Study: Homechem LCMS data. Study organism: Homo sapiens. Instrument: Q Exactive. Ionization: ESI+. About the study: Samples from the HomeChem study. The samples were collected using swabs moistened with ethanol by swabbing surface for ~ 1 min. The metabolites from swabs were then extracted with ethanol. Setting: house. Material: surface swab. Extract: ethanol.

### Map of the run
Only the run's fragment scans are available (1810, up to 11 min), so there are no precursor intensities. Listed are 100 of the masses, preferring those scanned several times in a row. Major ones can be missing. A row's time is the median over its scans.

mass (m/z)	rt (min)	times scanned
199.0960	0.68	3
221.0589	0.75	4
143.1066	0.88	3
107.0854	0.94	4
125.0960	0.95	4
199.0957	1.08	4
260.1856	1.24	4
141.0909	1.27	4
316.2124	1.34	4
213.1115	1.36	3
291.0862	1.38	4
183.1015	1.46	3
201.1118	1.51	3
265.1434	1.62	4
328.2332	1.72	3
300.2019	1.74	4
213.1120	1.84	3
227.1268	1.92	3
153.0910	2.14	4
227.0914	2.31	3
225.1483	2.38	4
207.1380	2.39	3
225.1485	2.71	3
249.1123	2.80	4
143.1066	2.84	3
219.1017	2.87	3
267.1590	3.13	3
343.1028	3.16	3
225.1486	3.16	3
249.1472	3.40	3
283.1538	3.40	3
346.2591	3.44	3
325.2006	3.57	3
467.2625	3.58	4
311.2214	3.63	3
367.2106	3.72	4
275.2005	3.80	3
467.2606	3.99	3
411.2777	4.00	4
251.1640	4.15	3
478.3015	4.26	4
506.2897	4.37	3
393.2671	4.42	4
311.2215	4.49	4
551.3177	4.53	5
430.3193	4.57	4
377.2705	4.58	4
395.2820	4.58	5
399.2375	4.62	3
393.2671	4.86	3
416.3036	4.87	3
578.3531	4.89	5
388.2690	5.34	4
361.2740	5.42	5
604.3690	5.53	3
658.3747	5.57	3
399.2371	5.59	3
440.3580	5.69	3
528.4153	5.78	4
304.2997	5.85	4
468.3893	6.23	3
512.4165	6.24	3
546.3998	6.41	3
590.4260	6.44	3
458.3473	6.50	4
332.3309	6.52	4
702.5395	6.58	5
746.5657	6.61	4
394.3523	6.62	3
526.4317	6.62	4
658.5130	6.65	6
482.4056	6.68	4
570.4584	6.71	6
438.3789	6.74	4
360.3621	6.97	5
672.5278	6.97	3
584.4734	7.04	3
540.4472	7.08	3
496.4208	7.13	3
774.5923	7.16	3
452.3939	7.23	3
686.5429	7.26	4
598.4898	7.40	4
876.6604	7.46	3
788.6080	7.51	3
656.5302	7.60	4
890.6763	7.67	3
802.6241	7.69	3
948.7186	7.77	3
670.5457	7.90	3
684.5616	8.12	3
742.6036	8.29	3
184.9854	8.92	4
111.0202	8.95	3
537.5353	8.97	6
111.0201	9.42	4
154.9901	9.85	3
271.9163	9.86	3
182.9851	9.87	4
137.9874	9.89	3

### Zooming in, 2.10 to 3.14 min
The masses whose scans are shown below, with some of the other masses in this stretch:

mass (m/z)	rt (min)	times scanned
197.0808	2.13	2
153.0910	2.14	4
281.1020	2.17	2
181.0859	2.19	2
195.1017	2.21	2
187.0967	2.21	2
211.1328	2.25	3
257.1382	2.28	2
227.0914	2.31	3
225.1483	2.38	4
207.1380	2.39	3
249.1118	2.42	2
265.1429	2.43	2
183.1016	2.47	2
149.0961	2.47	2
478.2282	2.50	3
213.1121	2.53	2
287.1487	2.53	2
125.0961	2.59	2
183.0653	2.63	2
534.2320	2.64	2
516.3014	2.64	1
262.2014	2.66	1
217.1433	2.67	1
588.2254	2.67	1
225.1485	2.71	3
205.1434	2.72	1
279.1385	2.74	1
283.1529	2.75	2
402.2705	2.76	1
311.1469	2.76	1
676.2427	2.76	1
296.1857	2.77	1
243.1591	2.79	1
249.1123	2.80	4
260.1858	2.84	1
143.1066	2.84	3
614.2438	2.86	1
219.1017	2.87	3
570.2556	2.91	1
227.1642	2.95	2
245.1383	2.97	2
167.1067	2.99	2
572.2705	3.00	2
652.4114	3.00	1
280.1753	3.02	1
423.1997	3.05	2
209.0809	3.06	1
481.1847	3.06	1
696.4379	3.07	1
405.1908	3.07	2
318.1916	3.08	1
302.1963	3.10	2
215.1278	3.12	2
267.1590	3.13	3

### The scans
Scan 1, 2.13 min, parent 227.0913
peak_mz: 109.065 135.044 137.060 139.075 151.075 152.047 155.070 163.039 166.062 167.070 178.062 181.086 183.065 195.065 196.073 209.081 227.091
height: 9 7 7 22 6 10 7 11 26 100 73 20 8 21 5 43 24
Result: The ion is C11H15O5+. Estimated probability 1.00.
Peak formulas, by exact mass: 227.091 precursor; 209.081 C11H13O4+; 195.065 C10H11O4+; 183.065 C9H11O4+; 181.086 C10H13O3+; 178.062 C10H10O3+•; 167.070 C9H11O3+; 166.062 C9H10O3+•; 163.039 C9H7O3+; 155.070 C8H11O3+; 152.047 C8H8O3+•; 151.075 C9H11O2+; 139.075 C8H11O2+; 137.060 C8H9O2+; 135.044 C8H7O2+; 109.065 C7H9O+

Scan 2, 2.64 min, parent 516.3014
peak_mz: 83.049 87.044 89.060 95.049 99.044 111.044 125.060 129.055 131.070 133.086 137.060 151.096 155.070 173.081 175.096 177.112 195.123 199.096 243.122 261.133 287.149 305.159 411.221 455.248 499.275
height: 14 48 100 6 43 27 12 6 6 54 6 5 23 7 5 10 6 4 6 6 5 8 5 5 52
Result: Ion formula probably C22H46NO12+. Estimated probability 0.69.
Possible structures for C22H42O12 [M+NH4]+ (probability): 0.28 OCCOCCOCCOCCOC1COC2C(OCCOCCOCCOCCO)COC12; 0.06 O=C(CCCCC(=O)OCCOCCOCCOCCO)OCCOCCOCCOCCO; 0.03 OCCOCCOCCOCCOCCOC1COC2C(OCCOCCOCCO)COC12 (in silico); 0.63 something else
Peak formulas, by exact mass: 499.275 C22H43O12+; 455.248 C20H39O11+; 411.221 C18H35O10+; 261.133 C12H21O6+; 243.122 C12H19O5+; 199.096 C10H15O4+; 195.123 C8H19O5+; 177.112 C8H17O4+; 175.096 C8H15O4+; 173.081 C8H13O4+; 155.070 C8H11O3+; 151.096 C6H15O4+; 137.060 C8H9O2+; 133.086 C6H13O3+; 131.070 C6H11O3+; 129.055 C6H9O3+; 125.060 C7H9O2+; 111.044 C6H7O2+; 99.044 C5H7O2+; 95.049 C6H7O+; 89.060 C4H9O2+; 87.044 C4H7O2+; 83.049 C5H7O+

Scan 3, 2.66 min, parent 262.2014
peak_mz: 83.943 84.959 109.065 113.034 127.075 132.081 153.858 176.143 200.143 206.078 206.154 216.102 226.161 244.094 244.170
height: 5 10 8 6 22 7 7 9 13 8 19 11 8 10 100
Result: Ion formula probably C13H28NO4+. A better scan would help confirm this.

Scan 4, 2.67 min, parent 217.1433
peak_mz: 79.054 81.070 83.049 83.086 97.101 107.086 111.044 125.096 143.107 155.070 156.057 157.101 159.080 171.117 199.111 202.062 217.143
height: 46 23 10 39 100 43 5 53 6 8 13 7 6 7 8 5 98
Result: Tentatively the lipid MG 8:0;O (C11H22O5, [M+H-H2O]+). Estimated probability 0.70.
Peak formulas, by exact mass: 217.143 precursor; 155.070 C8H11O3+; 143.107 C8H15O2+; 125.096 C8H13O+; 111.044 C6H7O2+; 107.086 C8H11+; 97.101 C7H13+; 83.086 C6H11+; 83.049 C5H7O+; 81.070 C6H9+; 79.054 C6H7+

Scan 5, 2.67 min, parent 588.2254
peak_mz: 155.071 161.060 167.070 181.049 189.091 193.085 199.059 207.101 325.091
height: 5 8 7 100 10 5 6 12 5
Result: Ion formula probably C26H38NO14+. A better scan would help confirm this. Estimated probability 0.67.
Peak formulas, by exact mass: 325.091 C15H17O8+; 207.101 C12H15O3+; 199.059 C9H11O5+; 193.085 C11H13O3+; 189.091 C12H13O2+; 181.049 C9H9O4+; 167.070 C9H11O3+; 161.060 C10H9O2+; 155.071 C8H11O3+

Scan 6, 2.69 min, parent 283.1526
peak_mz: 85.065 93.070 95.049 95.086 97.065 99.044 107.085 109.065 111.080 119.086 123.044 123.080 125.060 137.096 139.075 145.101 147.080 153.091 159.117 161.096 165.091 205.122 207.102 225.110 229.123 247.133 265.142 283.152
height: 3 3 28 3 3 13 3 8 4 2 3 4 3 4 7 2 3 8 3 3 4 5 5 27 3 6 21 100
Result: Mass differences fit H2O to 265.142, 2 H2O to 247.133, C6H10O4 to 137.096. By mass alone: 159.117 C12H15+, 145.101 C11H13+, 137.096 C9H13O+, 125.060 C7H9O2+, 123.080 C8H11O+, 123.044 C7H7O2+, 119.086 C9H11+, 111.080 C7H11O+, 109.065 C7H9O+, 107.085 C8H11+, 99.044 C5H7O2+, 97.065 C6H9O+, 95.086 C7H11+, 95.049 C6H7O+, 93.070 C7H9+, 85.065 C5H9O+. No confident formula. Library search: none.

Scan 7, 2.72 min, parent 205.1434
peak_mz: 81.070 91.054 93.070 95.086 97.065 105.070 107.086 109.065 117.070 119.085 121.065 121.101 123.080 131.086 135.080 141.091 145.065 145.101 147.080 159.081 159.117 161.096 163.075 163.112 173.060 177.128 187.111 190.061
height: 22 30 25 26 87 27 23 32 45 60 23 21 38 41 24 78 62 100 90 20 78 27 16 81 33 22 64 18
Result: Ion C10H21O4+, likely [M+H]+ of C10H20O4; structure open.

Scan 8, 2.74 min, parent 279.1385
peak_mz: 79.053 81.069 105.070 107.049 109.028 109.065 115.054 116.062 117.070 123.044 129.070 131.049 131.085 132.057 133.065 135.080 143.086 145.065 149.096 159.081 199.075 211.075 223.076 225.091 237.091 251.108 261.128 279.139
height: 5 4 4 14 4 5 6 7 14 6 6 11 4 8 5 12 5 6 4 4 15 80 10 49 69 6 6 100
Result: Ion C19H19O2+, likely [M+H]+ of C19H18O2; structure open. Estimated probability 0.89.
Peak formulas, by exact mass: 279.139 precursor; 261.128 C19H17O+; 237.091 C16H13O2+; 225.091 C15H13O2+; 223.076 C15H11O2+; 211.075 C14H11O2+; 199.075 C13H11O2+; 159.081 C11H11O+; 149.096 C10H13O+; 145.065 C10H9O+; 143.086 C11H11+; 135.080 C9H11O+; 133.065 C9H9O+; 131.085 C10H11+; 131.049 C9H7O+; 129.070 C10H9+; 123.044 C7H7O2+; 117.070 C9H9+; 115.054 C9H7+; 109.065 C7H9O+; 109.028 C6H5O2+; 107.049 C7H7O+; 105.070 C8H9+; 81.069 C6H9+; 79.053 C6H7+

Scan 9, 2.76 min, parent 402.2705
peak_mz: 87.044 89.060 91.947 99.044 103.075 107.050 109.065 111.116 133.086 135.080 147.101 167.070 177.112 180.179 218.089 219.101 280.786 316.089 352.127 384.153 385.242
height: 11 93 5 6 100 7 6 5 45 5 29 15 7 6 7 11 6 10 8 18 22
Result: Likely COCCOCCOCCOCCOCCOCCOCCOCCO (C17H36O9, [M+NH4]+). Estimated probability 0.74. Likely class: Organooxygen compounds.
Possible structures for C17H36O9 [M+NH4]+ (probability): 0.74 COCCOCCOCCOCCOCCOCCOCCOCCO; 0.26 something else
Peak formulas, by exact mass: 385.242 C17H37O9+; 219.101 C13H15O3+; 177.112 C8H17O4+; 167.070 C9H11O3+; 147.101 C7H15O3+ (piece *CCOCCOCCOC); 135.080 C9H11O+; 133.086 C6H13O3+; 111.116 C8H15+; 109.065 C7H9O+; 107.050 C7H7O+; 103.075 C5H11O2+ (piece *CCOCCOC); 99.044 C5H7O2+; 89.060 C4H9O2+; 87.044 C4H7O2+

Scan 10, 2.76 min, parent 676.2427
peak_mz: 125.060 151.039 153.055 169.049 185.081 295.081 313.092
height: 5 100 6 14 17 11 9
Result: Ion C29H42NO17+, likely [M+NH4]+ of C29H38O17; structure open. Estimated probability 0.89.
Peak formulas, by exact mass: 313.092 C14H17O8+; 295.081 C14H15O7+; 185.081 C9H13O4+; 169.049 C8H9O4+; 153.055 C8H9O3+; 151.039 C8H7O3+; 125.060 C7H9O2+

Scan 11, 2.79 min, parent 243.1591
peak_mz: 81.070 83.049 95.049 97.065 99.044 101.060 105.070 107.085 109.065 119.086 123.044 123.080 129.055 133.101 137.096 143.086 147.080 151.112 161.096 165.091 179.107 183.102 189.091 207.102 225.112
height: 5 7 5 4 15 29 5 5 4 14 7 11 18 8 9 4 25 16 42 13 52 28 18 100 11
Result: Ion C13H23O4+, likely [M+H]+ of C13H22O4; structure open. Estimated probability 0.86.
Peak formulas, by exact mass: 183.102 C10H15O3+; 179.107 C11H15O2+; 165.091 C10H13O2+; 161.096 C11H13O+; 151.112 C10H15O+; 147.080 C10H11O+; 143.086 C11H11+; 137.096 C9H13O+; 133.101 C10H13+; 129.055 C6H9O3+; 123.080 C8H11O+; 123.044 C7H7O2+; 119.086 C9H11+; 109.065 C7H9O+; 107.085 C8H11+; 105.070 C8H9+; 101.060 C5H9O2+; 99.044 C5H7O2+; 97.065 C6H9O+; 95.049 C6H7O+; 83.049 C5H7O+; 81.070 C6H9+

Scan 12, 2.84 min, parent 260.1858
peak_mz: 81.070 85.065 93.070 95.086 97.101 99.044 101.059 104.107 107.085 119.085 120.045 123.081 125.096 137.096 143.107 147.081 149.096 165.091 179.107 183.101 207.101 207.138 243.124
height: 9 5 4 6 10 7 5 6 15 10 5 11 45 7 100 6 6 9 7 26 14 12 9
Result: Elutes with scan 11, and together they fit one molecule, C13H22O4, as [M+H]+ there and [M+NH4]+ here. The ion is then C13H26NO4+.
Peak formulas, by exact mass: 207.138 C13H19O2+; 183.101 C10H15O3+; 179.107 C11H15O2+; 165.091 C10H13O2+; 149.096 C10H13O+; 147.081 C10H11O+; 143.107 C8H15O2+; 137.096 C9H13O+; 125.096 C8H13O+; 123.081 C8H11O+; 119.085 C9H11+; 107.085 C8H11+; 101.059 C5H9O2+; 99.044 C5H7O2+; 97.101 C7H13+; 95.086 C7H11+; 93.070 C7H9+; 85.065 C5H9O+; 81.070 C6H9+

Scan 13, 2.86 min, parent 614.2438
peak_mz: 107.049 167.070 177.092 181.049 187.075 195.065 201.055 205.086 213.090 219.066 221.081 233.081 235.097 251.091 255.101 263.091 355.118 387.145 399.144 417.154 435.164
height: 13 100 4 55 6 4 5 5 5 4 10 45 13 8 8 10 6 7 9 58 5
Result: [M+NH4]+ of C28H36O14; a weak lead is COc1cc(C(=O)C2COC(c3cc(OC)c(OC4OC(CO)C(O)C(O)C4O)c(OC)c3)C2CO)cc(OC)c1O or something close to it. Estimated probability 0.52. Likely class: Lignan glycosides.
Peak formulas, by exact mass: 435.164 C22H27O9+; 417.154 C22H25O8+; 263.091 C14H15O5+; 255.101 C16H15O3+; 251.091 C13H15O5+; 235.097 C13H15O4+; 233.081 C13H13O4+; 221.081 C12H13O4+; 219.066 C12H11O4+; 213.090 C14H13O2+; 205.086 C12H13O3+; 201.055 C12H9O3+; 195.065 C10H11O4+; 187.075 C12H11O2+; 181.049 C9H9O4+; 177.092 C11H13O2+; 167.070 C9H11O3+; 107.049 C7H7O+

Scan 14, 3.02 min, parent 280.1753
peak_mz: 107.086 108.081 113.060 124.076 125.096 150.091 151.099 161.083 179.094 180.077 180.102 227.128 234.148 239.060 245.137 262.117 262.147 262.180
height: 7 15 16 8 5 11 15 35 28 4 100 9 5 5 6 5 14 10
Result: Ion formula probably C12H26NO6+. Estimated probability 0.84.
Peak formulas, by exact mass: 245.137 C12H21O5+; 227.128 C12H19O4+; 180.102 C10H14NO2+; 179.094 C10H13NO2+•; 161.083 C10H11NO+•; 151.099 C9H13NO+•; 150.091 C9H12NO+; 125.096 C8H13O+; 113.060 C6H9O2+; 107.086 C8H11+

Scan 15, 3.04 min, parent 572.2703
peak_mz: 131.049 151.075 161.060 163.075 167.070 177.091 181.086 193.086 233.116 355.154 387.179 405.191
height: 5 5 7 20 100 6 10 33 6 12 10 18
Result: [M+NH4]+ of C27H38O12; a weak lead is Ssioriside, COc1cc(CC(CO)C(COC2OCC(O)C(O)C2O)Cc2cc(OC)c(O)c(OC)c2)cc(OC)c1O or something close to it. Estimated probability 0.69.
Peak formulas, by exact mass: 405.191 C22H29O7+; 233.116 C14H17O3+; 193.086 C11H13O3+; 181.086 C10H13O3+; 177.091 C11H13O2+; 167.070 C9H11O3+; 163.075 C10H11O2+; 161.060 C10H9O2+; 151.075 C9H11O2+; 131.049 C9H7O+

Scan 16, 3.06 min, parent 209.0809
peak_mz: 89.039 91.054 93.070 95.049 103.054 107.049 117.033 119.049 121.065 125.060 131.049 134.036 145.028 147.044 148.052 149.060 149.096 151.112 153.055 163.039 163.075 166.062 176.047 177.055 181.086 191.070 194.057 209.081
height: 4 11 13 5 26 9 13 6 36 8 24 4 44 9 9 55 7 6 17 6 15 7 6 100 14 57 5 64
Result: [M+H]+ of C11H12O4; best candidate, uncertain: Sinapaldehyde, COc1cc(C=CC=O)cc(OC)c1O. Estimated probability 0.64.
Possible structures for C11H12O4 [M+H]+ (probability): 0.64 Sinapaldehyde, COc1cc(C=CC=O)cc(OC)c1O; 0.05 6,8-dimethoxy-2H-chromen-7-ol, COc1cc2c(c(OC)c1O)OCC=C2; 0.03 C=CCC1=CC(=O)C(OC)=C(OC)C1=O (in silico); 0.28 something else
Peak formulas, by exact mass: 209.081 precursor; 191.070 C11H11O3+; 181.086 C10H13O3+; 177.055 C10H9O3+; 163.075 C10H11O2+; 163.039 C9H7O3+; 153.055 C8H9O3+; 149.060 C9H9O2+; 147.044 C9H7O2+; 145.028 C9H5O2+; 131.049 C9H7O+; 125.060 C7H9O2+; 121.065 C8H9O+; 119.049 C8H7O+; 117.033 C8H5O+; 107.049 C7H7O+; 103.054 C8H7+; 95.049 C6H7O+; 93.070 C7H9+; 91.054 C7H7+; 89.039 C7H5+

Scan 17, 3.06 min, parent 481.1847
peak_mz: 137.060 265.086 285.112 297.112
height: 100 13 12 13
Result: Ion formula probably C27H29O8+. Estimated probability 0.86.
Peak formulas, by exact mass: 297.112 C18H17O4+; 285.112 C17H17O4+; 265.086 C17H13O3+; 137.060 C8H9O2+

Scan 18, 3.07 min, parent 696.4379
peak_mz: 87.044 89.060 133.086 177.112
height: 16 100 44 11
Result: Likely HO-PEG15-OH, OCCOCCOCCOCCOCCOCCOCCOCCOCCOCCOCCOCCOCCOCCOCCO (C30H62O16, [M+NH4]+). Estimated probability 0.89. Likely class: Organooxygen compounds.
Possible structures for C30H62O16 [M+NH4]+ (probability): 0.89 HO-PEG15-OH, OCCOCCOCCOCCOCCOCCOCCOCCOCCOCCOCCOCCOCCOCCOCCO; 0.11 something else
Peak formulas, by exact mass: 177.112 C8H17O4+ (piece *CCOCCOCCOCCO); 133.086 C6H13O3+ (piece *CCOCCOCCO); 89.060 C4H9O2+ (piece *CCOCCO); 87.044 C4H7O2+

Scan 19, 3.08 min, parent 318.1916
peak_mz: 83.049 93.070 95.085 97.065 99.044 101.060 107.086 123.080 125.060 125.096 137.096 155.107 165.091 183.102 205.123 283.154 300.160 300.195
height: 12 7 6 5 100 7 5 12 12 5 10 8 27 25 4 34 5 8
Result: Mass differences fit H2O + NH3 to 283.154. Tentative formulas, best first: C15H28NO6+ 0.52. Assuming C15H28NO6+: fragment formulas: 283.154 C15H23O5+, 183.102 C10H15O3+, 165.091 C10H13O2+, 155.107 C9H15O2+, 137.096 C9H13O+, 125.096 C8H13O+, 125.060 C7H9O2+, 123.080 C8H11O+, 107.086 C8H11+, 101.060 C5H9O2+, 99.044 C5H7O2+, 97.065 C6H9O+, 95.085 C7H11+, 93.070 C7H9+, 83.049 C5H7O+. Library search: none.

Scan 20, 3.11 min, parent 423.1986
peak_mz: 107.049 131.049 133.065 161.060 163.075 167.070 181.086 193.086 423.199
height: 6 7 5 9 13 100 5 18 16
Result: [M+H]+ of C22H30O8; best candidate, uncertain: 5,5'-Dimethoxysecoisolariciresinol, COc1cc(CC(CO)C(CO)Cc2cc(OC)c(O)c(OC)c2)cc(OC)c1O. Estimated probability 0.56. Likely class: Dibenzylbutane lignans.
Possible structures for C22H30O8 [M+H]+ (probability): 0.56 5,5'-Dimethoxysecoisolariciresinol, COc1cc(CC(CO)C(CO)Cc2cc(OC)c(O)c(OC)c2)cc(OC)c1O; 0.04 COc1cc(CC(O)C(O)CC(O)CCc2cc(OC)c(O)c(OC)c2)ccc1O; 0.40 something else
Peak formulas, by exact mass: 423.199 precursor; 193.086 C11H13O3+; 181.086 C10H13O3+; 167.070 C9H11O3+; 163.075 C10H11O2+; 161.060 C10H9O2+; 133.065 C9H9O+; 131.049 C9H7O+; 107.049 C7H7O+

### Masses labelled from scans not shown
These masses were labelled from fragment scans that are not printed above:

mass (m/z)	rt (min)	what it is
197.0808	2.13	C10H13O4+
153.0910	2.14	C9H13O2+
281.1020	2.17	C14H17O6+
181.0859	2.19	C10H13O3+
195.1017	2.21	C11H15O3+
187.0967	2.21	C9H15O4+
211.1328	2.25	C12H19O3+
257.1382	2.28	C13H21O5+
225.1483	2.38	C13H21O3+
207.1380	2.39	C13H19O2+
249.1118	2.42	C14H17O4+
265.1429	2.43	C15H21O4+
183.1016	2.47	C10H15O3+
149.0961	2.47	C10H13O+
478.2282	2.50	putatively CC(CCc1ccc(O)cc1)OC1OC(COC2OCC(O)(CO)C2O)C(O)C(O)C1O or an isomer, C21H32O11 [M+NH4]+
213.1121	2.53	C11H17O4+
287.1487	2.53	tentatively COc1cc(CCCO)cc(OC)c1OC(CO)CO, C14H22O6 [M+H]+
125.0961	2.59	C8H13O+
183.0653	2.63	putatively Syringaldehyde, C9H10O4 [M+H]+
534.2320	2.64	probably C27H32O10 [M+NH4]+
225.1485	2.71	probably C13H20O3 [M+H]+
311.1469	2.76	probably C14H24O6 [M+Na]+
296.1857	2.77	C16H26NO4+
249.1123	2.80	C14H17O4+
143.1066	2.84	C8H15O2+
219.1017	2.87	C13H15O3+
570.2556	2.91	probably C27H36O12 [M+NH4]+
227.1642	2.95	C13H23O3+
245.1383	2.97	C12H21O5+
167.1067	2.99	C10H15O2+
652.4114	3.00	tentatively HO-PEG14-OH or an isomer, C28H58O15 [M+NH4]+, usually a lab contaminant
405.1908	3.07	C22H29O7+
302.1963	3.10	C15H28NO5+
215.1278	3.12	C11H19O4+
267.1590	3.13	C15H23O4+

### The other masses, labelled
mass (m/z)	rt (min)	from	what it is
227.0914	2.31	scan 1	C11H15O5+
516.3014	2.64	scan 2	tentatively C22H46NO12+, in a PEG-type series, so probably a contaminant
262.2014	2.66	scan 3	tentatively C13H28NO4+
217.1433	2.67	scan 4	tentatively MG 8:0;O, C11H22O5 [M+H-H2O]+
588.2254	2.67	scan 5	tentatively C26H38NO14+
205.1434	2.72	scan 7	probably C10H20O4 [M+H]+
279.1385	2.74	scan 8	probably C19H18O2 [M+H]+
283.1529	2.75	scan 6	no label
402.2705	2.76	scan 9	likely COCCOCCOCCOCCOCCOCCOCCOCCO, C17H36O9 [M+NH4]+, usually a lab contaminant
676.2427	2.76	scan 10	probably C29H38O17 [M+NH4]+
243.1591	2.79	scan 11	probably C13H22O4 [M+H]+
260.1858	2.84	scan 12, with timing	probably [M+NH4]+ of the molecule that gives 243.1591 (C13H22O4)
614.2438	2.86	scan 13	tentatively COc1cc(C(=O)C2COC(c3cc(OC)c(OC4OC(CO)C(O)C(O)C4O)c(OC)c3)C2CO)cc(OC)c1O or an isomer, C28H36O14 [M+NH4]+
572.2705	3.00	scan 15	tentatively Ssioriside or an isomer, C27H38O12 [M+NH4]+
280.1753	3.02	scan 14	tentatively C12H26NO6+
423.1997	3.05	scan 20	tentatively 5,5'-Dimethoxysecoisolariciresinol, C22H30O8 [M+H]+
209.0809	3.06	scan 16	tentatively Sinapaldehyde, C11H12O4 [M+H]+
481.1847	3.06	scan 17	tentatively C27H29O8+
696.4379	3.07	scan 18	likely HO-PEG15-OH, C30H62O16 [M+NH4]+, usually a lab contaminant
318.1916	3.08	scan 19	no label

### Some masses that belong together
- At 2.79 min, 2 masses probably come from one molecule, C13H22O4: 243.1591 [M+H]+ and 260.1858 [M+NH4]+.